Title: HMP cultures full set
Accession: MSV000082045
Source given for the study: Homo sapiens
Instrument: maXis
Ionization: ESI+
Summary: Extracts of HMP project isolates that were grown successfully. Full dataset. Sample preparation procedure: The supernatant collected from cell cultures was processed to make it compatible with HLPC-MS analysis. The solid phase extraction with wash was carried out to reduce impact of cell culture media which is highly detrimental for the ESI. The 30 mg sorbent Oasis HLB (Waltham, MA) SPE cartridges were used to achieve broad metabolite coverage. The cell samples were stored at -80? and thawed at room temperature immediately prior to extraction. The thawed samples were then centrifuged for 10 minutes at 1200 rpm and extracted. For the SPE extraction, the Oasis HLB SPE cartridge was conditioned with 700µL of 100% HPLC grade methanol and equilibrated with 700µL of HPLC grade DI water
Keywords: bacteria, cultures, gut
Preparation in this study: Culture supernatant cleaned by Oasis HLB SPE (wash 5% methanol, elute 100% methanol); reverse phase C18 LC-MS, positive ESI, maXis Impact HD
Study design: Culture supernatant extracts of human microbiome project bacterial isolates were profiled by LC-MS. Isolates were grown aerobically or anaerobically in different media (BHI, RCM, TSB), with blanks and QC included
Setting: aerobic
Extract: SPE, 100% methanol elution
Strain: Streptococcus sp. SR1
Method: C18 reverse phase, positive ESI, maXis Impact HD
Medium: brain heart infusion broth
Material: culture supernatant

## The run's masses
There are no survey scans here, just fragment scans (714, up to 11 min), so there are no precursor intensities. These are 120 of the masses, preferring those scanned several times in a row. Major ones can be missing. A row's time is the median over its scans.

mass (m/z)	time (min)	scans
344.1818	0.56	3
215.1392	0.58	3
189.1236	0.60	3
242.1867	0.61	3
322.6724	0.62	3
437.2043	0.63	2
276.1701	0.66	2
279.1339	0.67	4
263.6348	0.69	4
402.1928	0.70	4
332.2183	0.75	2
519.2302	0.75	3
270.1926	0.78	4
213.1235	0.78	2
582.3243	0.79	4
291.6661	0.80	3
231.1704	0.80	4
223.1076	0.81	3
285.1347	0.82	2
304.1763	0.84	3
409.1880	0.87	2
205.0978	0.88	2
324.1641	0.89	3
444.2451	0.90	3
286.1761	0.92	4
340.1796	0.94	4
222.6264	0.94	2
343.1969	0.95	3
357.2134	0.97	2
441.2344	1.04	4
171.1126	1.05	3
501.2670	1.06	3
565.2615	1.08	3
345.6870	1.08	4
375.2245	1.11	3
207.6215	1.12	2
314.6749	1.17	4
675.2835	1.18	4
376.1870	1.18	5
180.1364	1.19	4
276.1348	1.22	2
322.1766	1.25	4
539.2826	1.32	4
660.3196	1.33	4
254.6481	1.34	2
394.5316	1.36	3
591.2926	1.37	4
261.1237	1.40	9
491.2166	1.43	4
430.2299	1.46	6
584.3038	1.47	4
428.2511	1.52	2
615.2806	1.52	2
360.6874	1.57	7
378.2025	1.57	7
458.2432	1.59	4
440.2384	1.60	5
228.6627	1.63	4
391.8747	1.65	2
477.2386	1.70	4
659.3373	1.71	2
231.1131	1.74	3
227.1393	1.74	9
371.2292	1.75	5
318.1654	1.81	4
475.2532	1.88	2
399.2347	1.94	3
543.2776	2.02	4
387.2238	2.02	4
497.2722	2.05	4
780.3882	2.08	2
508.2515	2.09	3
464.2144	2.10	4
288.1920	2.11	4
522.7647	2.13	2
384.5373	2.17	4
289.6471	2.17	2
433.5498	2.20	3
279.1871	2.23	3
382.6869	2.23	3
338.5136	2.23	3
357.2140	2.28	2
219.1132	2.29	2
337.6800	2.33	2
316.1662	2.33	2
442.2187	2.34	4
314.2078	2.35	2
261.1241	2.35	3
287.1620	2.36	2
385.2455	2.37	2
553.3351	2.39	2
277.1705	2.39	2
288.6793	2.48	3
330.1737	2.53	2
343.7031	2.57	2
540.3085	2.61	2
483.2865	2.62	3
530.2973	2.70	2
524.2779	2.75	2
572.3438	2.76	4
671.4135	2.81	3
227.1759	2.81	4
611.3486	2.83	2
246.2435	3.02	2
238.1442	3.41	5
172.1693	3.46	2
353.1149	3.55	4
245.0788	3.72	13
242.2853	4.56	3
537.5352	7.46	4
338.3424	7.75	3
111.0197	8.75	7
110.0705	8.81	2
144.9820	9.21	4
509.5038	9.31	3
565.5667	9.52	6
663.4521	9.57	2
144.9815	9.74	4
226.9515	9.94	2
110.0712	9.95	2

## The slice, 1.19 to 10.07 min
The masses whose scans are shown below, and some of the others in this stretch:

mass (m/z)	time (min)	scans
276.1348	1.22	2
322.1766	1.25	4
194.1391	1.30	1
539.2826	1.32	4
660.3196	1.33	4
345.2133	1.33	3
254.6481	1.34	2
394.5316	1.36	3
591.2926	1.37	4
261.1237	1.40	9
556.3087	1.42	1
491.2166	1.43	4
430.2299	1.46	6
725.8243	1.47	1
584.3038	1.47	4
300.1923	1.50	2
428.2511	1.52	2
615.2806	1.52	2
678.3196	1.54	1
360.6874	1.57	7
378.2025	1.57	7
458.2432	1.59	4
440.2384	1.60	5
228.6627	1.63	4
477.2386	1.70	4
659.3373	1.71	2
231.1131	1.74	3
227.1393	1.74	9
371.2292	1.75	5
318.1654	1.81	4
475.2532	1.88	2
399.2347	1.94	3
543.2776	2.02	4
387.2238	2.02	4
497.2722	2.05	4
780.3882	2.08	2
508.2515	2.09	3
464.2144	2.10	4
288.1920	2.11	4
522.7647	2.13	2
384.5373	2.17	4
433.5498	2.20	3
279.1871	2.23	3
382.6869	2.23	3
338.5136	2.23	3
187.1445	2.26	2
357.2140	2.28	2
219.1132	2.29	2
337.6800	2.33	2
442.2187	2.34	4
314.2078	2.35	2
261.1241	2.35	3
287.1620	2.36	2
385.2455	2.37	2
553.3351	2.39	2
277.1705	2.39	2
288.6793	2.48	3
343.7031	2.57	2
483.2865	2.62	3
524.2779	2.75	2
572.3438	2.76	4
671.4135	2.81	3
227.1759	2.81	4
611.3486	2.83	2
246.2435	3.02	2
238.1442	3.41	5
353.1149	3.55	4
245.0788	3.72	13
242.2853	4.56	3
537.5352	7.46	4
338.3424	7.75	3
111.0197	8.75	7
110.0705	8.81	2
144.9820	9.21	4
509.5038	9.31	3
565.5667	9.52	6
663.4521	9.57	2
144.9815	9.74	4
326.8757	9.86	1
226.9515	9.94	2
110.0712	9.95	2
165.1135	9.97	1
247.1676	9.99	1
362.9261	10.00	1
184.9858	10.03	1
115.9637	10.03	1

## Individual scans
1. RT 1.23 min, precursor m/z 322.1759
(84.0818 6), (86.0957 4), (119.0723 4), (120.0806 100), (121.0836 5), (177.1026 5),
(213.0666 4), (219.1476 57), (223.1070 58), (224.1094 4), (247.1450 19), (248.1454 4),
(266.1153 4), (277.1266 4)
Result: Neutral losses: C2H5NO2 to 247.1450. Fragments: 247.1450 C14H19N2O2+, 223.1070 C11H15N2O3+, 219.1476 C13H19N2O+, 120.0806 C8H10N+. [M+H]+ of C16H23N3O4; probably Val-Phe-Gly, CC(C)C(N)C(=O)NC(Cc1ccccc1)C(=O)NCC(=O)O or a near isomer. Class: Polypeptides.

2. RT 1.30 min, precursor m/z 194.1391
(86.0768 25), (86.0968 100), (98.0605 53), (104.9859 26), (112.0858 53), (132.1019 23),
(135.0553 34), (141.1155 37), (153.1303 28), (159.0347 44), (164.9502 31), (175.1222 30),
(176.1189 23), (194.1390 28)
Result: Best ion formula, uncertain: C8H20NO4+. This scan alone may not settle the call. Some main peaks are unassigned, so the spectrum may be mixed.

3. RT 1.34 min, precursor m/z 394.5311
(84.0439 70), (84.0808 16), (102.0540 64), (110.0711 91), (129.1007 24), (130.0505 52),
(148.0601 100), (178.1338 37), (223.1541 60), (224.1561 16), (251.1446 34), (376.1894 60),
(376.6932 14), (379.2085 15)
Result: By mass alone: 102.0540 C4H8NO2+, 84.0808 C5H10N+, 84.0439 C4H6NO+.

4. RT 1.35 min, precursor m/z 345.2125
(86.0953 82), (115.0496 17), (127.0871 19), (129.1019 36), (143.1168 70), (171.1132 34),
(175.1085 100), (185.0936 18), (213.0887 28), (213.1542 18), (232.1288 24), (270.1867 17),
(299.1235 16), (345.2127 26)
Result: Best ion formula, uncertain: C15H29N4O5+. This scan alone may not settle the call.

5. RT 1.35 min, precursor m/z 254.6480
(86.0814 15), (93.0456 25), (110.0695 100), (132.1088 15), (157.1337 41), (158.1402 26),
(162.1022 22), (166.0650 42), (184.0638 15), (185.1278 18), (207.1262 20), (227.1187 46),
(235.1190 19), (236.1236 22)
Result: Unknown.

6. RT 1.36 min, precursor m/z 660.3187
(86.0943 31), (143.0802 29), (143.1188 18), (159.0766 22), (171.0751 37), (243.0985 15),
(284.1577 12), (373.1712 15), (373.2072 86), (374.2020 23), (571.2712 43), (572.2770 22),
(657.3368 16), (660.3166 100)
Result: C27H46N7O12+; most likely C27H45N7O12 as [M+H]+. No structure assigned. This scan alone may not settle the call.

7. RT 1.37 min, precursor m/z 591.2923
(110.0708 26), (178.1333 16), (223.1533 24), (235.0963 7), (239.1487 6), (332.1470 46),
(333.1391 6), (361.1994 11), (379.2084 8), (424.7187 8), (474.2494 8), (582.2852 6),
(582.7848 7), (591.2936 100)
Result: Unknown.

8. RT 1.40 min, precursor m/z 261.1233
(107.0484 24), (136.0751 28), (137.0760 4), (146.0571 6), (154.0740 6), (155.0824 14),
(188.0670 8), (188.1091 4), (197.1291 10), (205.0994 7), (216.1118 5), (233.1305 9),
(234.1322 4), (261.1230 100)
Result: Ion formula C14H17N2O3+; adduct and structure open. This scan alone may not settle the call.

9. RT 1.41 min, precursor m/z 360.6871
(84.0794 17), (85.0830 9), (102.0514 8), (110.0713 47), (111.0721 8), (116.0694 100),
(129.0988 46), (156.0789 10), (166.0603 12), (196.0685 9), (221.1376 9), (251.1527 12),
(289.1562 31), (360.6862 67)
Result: By mass alone: 116.0694 C5H10NO2+, 84.0794 C5H10N+.

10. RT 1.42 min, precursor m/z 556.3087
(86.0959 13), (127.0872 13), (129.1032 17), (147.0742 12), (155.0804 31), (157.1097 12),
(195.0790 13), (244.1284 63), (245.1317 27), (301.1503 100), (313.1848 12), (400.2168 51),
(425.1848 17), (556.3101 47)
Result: C24H42N7O8+; most likely C24H41N7O8 as [M+H]+. No structure assigned. This scan alone may not settle the call.

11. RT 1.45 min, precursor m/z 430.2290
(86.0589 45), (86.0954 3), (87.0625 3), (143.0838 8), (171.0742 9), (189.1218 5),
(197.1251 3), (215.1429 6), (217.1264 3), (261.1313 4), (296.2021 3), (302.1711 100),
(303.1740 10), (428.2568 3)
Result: C18H32N5O7+; most likely C18H31N5O7 as [M+H]+. No structure assigned. Class: Carboxylic acids and derivatives. This scan alone may not settle the call.
Chance of each structure for C18H31N5O7 [M+H]+: CC(C)CC(NC(=O)CN)C(=O)N1CC(O)CC1C(=O)NCC(=O)NC(C)C(=O)O (in silico) 0.08 | CCC(C)C(NC(=O)CN)C(=O)N1CC(O)CC1C(=O)NCC(=O)NC(C)C(=O)O (in silico) 0.03 | not listed 0.89

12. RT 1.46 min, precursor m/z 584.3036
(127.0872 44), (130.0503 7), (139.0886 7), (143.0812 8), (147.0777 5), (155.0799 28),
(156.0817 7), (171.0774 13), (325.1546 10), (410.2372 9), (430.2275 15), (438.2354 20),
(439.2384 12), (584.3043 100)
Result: C25H42N7O9+; most likely C25H41N7O9 as [M+H]+. No structure assigned. This scan alone may not settle the call.

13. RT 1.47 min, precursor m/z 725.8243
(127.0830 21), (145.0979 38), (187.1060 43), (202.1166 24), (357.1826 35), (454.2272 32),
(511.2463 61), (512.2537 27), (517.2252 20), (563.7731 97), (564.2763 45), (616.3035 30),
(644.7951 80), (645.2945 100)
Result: Neutral losses: C6H10O5 to 563.7731.

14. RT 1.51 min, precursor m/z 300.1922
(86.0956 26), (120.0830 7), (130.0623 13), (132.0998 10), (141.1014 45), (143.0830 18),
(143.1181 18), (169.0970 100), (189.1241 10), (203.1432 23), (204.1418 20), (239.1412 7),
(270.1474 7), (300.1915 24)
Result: C14H26N3O4+; most likely C14H25N3O4 as [M+H]+. No structure assigned. This scan alone may not settle the call.
Chance of each structure for C14H25N3O4 [M+H]+: Pro-Ala-Ile, CCC(C)C(NC(=O)C(C)NC(=O)C1CCCN1)C(=O)O 0.28 | not listed 0.72

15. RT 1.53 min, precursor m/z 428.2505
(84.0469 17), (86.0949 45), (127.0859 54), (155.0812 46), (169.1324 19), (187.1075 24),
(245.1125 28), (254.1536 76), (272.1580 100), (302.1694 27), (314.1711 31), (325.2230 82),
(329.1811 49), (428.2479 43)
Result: C19H34N5O6+; most likely C19H33N5O6 as [M+H]+. No structure assigned.
Chance of each structure for C19H33N5O6 [M+H]+: CC(C)C(N)C(=O)N1CCCC1C(=O)NCC(=O)NC(C(=O)NCC(=O)O)C(C)C 0.44 | CC(C)C(NC(=O)CNC(=O)C1CCCN1C(=O)C(NC(=O)CN)C(C)C)C(=O)O 0.11 | not listed 0.45

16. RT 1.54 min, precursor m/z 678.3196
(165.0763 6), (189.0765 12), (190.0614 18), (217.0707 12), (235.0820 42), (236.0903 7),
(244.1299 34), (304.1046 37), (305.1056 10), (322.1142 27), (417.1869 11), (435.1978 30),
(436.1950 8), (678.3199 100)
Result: Best ion formula, uncertain: C29H44N9O10+.

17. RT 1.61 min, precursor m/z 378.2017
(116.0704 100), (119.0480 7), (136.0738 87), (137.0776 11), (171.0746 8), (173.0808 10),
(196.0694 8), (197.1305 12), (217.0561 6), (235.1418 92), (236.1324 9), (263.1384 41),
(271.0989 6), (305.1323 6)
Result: [M+H]+ of C19H27N3O5; probably Tyr-Val-Pro, CC(C)C(NC(=O)C(N)Cc1ccc(O)cc1)C(=O)N1CCCC1C(=O)O or a near isomer.

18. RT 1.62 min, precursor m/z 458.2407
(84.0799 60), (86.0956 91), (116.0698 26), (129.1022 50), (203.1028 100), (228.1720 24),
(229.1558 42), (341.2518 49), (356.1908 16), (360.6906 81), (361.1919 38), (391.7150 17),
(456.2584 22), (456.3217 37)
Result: By mass alone: 116.0698 C5H10NO2+, 86.0956 C5H12N+, 84.0799 C5H10N+.

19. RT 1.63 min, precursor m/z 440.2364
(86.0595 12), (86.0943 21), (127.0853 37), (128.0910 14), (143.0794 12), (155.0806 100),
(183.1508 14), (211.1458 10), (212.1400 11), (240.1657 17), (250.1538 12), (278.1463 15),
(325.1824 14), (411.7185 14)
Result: By mass alone: 86.0595 C4H8NO+.

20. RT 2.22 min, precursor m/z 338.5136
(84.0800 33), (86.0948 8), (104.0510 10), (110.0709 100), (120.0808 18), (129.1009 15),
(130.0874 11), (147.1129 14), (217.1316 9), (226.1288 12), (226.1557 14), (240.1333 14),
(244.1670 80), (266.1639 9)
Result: By mass alone: 120.0808 C8H10N+, 84.0800 C5H10N+.

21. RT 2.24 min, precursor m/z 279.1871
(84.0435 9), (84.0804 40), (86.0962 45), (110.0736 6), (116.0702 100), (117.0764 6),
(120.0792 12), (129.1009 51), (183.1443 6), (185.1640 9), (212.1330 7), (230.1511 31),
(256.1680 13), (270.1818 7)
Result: Best ion formula, uncertain: C19H23N2+. This scan alone may not settle the call. Some main peaks are unassigned, so the spectrum may be mixed.

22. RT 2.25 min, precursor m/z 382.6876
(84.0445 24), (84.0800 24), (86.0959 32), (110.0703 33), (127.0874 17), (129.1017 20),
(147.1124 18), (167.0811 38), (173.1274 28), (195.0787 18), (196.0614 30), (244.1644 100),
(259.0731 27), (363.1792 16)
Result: By mass alone: 127.0874 C6H11N2O+, 86.0959 C5H12N+, 84.0800 C5H10N+, 84.0445 C4H6NO+.

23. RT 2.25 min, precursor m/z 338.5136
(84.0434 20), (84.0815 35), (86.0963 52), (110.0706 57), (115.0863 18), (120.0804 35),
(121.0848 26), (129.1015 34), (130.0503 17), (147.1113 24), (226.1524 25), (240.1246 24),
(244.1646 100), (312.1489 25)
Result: By mass alone: 121.0848 C5H13O3+, 120.0804 C8H10N+, 115.0863 C5H11N2O+, 86.0963 C5H12N+, 84.0815 C5H10N+.

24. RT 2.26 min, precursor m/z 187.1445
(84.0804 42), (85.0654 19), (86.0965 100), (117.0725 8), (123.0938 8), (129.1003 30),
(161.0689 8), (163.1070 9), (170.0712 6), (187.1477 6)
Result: C9H19N2O2+; most likely C9H18N2O2 as [M+H]+. No structure assigned. This scan alone may not settle the call.

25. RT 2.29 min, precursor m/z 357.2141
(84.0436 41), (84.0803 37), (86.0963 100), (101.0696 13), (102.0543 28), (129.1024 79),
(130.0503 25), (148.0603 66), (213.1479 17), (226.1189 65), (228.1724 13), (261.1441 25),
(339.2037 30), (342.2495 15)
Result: Neutral losses: H2O to 339.2037, C5H7NO3 to 228.1724. C16H29N4O5+; most likely C16H28N4O5 as [M+H]+. No structure assigned.

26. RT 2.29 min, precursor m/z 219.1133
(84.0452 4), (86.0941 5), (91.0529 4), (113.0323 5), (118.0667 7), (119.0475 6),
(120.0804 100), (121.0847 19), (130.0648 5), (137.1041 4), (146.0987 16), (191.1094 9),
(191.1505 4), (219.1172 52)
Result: By mass alone: 130.0648 C9H8N+, 120.0804 C8H10N+. Ranked ion formulas (unconfirmed): C12H15N2O2+ 0.53. If right, neutral C12H14N2O2, [M+H]+.

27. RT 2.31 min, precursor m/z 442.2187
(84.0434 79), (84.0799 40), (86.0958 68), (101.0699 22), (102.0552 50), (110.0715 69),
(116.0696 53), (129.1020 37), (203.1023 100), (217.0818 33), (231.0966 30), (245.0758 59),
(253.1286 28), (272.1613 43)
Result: By mass alone: 116.0696 C5H10NO2+, 102.0552 C4H8NO2+, 101.0699 C4H9N2O+, 86.0958 C5H12N+, 84.0799 C5H10N+. Ranked ion formulas (unconfirmed): C20H32N3O8+ 0.10.

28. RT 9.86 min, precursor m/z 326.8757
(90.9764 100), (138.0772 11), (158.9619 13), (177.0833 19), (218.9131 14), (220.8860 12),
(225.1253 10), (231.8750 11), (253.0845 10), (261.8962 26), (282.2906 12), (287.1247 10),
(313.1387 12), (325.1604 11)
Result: Likely salt cluster ion: C2H4O4Cl2F3Na3K+. This scan alone may not settle the call.

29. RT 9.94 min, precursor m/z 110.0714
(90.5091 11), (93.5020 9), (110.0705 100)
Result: Ion formula C5H8N3+; adduct and structure open. This scan alone may not settle the call.

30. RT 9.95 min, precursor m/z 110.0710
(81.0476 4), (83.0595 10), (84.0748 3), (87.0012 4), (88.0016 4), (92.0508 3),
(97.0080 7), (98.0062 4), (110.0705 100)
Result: Neutral losses: HCN to 83.0595. C5H8N3+; most likely C5H7N3 as [M+H]+. No structure assigned.

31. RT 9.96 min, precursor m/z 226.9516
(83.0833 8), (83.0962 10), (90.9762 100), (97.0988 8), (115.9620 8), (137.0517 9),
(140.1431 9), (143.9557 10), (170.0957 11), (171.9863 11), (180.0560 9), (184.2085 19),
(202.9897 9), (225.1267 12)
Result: Reads as salt cluster ion. This scan alone may not settle the call.

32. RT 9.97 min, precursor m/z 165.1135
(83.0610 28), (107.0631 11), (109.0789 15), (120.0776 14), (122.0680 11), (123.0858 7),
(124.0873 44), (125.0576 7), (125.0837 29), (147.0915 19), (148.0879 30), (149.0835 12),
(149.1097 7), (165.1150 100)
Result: The ion at 83.0610 would be the monomer if this is a proton-bound dimer. By mass alone: 83.0610 C4H7N2+.

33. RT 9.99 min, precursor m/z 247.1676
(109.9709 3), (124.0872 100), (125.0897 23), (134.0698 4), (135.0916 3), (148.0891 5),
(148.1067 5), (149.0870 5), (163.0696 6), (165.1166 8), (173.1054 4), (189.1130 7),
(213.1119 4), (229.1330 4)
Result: Ion formula C12H19N6+; adduct and structure open. This scan alone may not settle the call.

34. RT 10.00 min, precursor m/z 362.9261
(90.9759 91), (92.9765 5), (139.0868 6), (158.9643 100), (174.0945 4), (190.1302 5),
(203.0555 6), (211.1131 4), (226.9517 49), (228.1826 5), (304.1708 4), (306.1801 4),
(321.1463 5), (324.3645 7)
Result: Reads as salt cluster ion.

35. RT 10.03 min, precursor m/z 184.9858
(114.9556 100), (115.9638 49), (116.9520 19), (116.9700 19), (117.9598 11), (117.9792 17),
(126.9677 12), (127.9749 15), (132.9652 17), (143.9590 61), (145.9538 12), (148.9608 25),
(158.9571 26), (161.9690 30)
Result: Reads as inorganic or metal-containing ion.

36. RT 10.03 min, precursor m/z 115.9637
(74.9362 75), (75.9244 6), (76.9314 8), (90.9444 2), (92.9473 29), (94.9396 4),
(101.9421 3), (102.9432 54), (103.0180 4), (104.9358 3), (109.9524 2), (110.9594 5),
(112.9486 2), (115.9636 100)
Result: Reads as inorganic or metal-containing ion.

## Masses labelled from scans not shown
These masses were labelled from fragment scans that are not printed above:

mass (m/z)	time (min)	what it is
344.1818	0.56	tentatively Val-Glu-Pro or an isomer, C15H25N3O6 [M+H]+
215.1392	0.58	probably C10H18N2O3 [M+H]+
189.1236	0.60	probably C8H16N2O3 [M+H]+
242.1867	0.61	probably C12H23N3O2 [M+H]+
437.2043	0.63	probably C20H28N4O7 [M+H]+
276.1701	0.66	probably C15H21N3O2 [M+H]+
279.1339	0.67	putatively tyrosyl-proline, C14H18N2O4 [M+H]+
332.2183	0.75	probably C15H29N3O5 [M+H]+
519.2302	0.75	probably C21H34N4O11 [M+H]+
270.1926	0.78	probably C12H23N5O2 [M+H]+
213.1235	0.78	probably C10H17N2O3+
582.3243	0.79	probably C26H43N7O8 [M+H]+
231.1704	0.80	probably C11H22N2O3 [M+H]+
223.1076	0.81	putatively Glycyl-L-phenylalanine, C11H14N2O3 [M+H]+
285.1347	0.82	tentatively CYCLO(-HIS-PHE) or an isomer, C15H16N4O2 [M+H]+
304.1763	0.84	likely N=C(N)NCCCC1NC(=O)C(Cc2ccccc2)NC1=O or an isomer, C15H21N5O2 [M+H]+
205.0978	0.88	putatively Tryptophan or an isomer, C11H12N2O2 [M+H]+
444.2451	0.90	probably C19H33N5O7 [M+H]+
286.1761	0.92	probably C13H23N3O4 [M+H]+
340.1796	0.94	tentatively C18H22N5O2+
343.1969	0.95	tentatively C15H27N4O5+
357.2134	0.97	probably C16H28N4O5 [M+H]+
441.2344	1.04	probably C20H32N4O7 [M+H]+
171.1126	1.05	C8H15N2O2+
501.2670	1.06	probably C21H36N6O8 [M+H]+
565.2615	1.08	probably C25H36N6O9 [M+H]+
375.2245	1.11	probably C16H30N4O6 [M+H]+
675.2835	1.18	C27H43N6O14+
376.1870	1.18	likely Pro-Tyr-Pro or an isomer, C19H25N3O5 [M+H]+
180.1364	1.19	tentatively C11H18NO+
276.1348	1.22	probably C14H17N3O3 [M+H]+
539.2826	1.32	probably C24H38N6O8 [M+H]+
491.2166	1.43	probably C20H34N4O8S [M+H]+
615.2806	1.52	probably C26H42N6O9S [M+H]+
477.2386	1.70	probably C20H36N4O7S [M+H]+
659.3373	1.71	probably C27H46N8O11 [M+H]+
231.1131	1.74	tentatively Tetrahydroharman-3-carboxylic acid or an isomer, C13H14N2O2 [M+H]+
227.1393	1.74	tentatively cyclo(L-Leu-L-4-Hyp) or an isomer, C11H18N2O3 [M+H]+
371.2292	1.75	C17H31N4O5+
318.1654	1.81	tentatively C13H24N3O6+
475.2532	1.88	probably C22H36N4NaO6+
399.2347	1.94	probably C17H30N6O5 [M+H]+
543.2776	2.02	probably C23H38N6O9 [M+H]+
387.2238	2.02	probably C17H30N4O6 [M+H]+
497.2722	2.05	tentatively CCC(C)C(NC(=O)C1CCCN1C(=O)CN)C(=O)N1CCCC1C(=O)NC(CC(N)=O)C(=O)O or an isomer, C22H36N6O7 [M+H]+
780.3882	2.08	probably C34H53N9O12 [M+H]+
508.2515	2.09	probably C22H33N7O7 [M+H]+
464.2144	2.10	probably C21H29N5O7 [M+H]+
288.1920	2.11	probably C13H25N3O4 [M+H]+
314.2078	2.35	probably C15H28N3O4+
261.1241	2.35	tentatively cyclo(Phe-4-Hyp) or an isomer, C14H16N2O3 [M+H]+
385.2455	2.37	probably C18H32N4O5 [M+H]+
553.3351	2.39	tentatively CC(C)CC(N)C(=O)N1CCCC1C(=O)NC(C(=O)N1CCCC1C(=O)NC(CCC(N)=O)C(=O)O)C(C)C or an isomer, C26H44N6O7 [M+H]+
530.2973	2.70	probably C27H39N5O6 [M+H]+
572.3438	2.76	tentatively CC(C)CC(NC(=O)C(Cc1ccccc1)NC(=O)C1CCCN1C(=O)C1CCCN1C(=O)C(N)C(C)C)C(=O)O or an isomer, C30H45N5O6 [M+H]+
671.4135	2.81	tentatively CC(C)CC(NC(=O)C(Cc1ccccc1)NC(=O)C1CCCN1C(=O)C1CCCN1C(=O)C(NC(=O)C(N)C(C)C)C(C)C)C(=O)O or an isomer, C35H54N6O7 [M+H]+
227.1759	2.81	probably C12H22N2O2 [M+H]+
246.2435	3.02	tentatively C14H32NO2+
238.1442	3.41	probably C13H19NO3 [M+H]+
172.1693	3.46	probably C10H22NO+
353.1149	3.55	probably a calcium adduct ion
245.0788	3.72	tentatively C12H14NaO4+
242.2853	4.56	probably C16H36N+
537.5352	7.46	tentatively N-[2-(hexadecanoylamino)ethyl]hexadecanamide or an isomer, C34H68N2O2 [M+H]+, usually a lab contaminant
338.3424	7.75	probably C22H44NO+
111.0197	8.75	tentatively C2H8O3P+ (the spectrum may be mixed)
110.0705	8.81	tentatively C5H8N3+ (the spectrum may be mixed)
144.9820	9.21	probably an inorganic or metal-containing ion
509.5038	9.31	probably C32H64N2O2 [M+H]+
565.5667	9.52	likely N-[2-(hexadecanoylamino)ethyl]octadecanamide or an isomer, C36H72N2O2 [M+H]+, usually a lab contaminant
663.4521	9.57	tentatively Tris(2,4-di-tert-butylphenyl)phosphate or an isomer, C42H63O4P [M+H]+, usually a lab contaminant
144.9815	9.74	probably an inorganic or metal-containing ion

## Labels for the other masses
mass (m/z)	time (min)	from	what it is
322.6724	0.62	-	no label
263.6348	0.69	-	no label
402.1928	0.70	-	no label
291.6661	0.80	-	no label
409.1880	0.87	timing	probably [2M+H]+ of the molecule that gives 205.0978 (putatively Tryptophan or an isomer)
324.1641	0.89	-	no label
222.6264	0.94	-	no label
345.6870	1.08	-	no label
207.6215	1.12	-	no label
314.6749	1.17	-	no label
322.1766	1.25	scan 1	likely Val-Phe-Gly or an isomer, C16H23N3O4 [M+H]+
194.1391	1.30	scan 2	tentatively C8H20NO4+ (the spectrum may be mixed)
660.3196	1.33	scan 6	probably C27H45N7O12 [M+H]+
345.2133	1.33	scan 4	tentatively C15H29N4O5+
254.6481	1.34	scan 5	no label
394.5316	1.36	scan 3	no label
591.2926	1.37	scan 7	no label
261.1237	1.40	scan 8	probably C14H17N2O3+
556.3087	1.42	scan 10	probably C24H41N7O8 [M+H]+
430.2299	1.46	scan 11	probably C18H31N5O7 [M+H]+
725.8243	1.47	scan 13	no label
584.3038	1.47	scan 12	probably C25H41N7O9 [M+H]+
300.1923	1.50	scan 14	probably C14H25N3O4 [M+H]+
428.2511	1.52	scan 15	probably C19H33N5O6 [M+H]+
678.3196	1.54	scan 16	tentatively C29H44N9O10+
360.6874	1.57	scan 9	no label
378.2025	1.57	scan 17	likely Tyr-Val-Pro or an isomer, C19H27N3O5 [M+H]+
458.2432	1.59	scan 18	no label
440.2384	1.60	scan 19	no label
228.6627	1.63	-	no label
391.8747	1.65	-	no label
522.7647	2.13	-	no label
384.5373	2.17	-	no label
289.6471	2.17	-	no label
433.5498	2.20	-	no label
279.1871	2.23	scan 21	tentatively C19H23N2+ (the spectrum may be mixed)
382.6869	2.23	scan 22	no label
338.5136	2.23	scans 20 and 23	no label
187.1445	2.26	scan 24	probably C9H18N2O2 [M+H]+
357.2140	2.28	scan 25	probably C16H28N4O5 [M+H]+
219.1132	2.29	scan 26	no label
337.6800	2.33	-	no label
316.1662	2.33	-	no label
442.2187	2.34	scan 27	no label
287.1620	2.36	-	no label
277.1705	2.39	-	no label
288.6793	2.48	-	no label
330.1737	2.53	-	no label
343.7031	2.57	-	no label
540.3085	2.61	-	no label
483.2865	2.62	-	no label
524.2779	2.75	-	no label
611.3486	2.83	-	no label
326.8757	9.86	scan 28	probably a salt cluster ion
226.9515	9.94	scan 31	probably a salt cluster ion
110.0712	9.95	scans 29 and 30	probably C5H7N3 [M+H]+
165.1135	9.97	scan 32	no label
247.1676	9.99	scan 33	probably C12H19N6+
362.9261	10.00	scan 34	probably a salt cluster ion
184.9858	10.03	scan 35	probably an inorganic or metal-containing ion
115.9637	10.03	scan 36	probably an inorganic or metal-containing ion

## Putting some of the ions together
- At 0.88 min, 2 masses probably come from one molecule, putatively Tryptophan or an isomer (C11H12N2O2): 205.0978 [M+H]+ and 409.1880 [2M+H]+.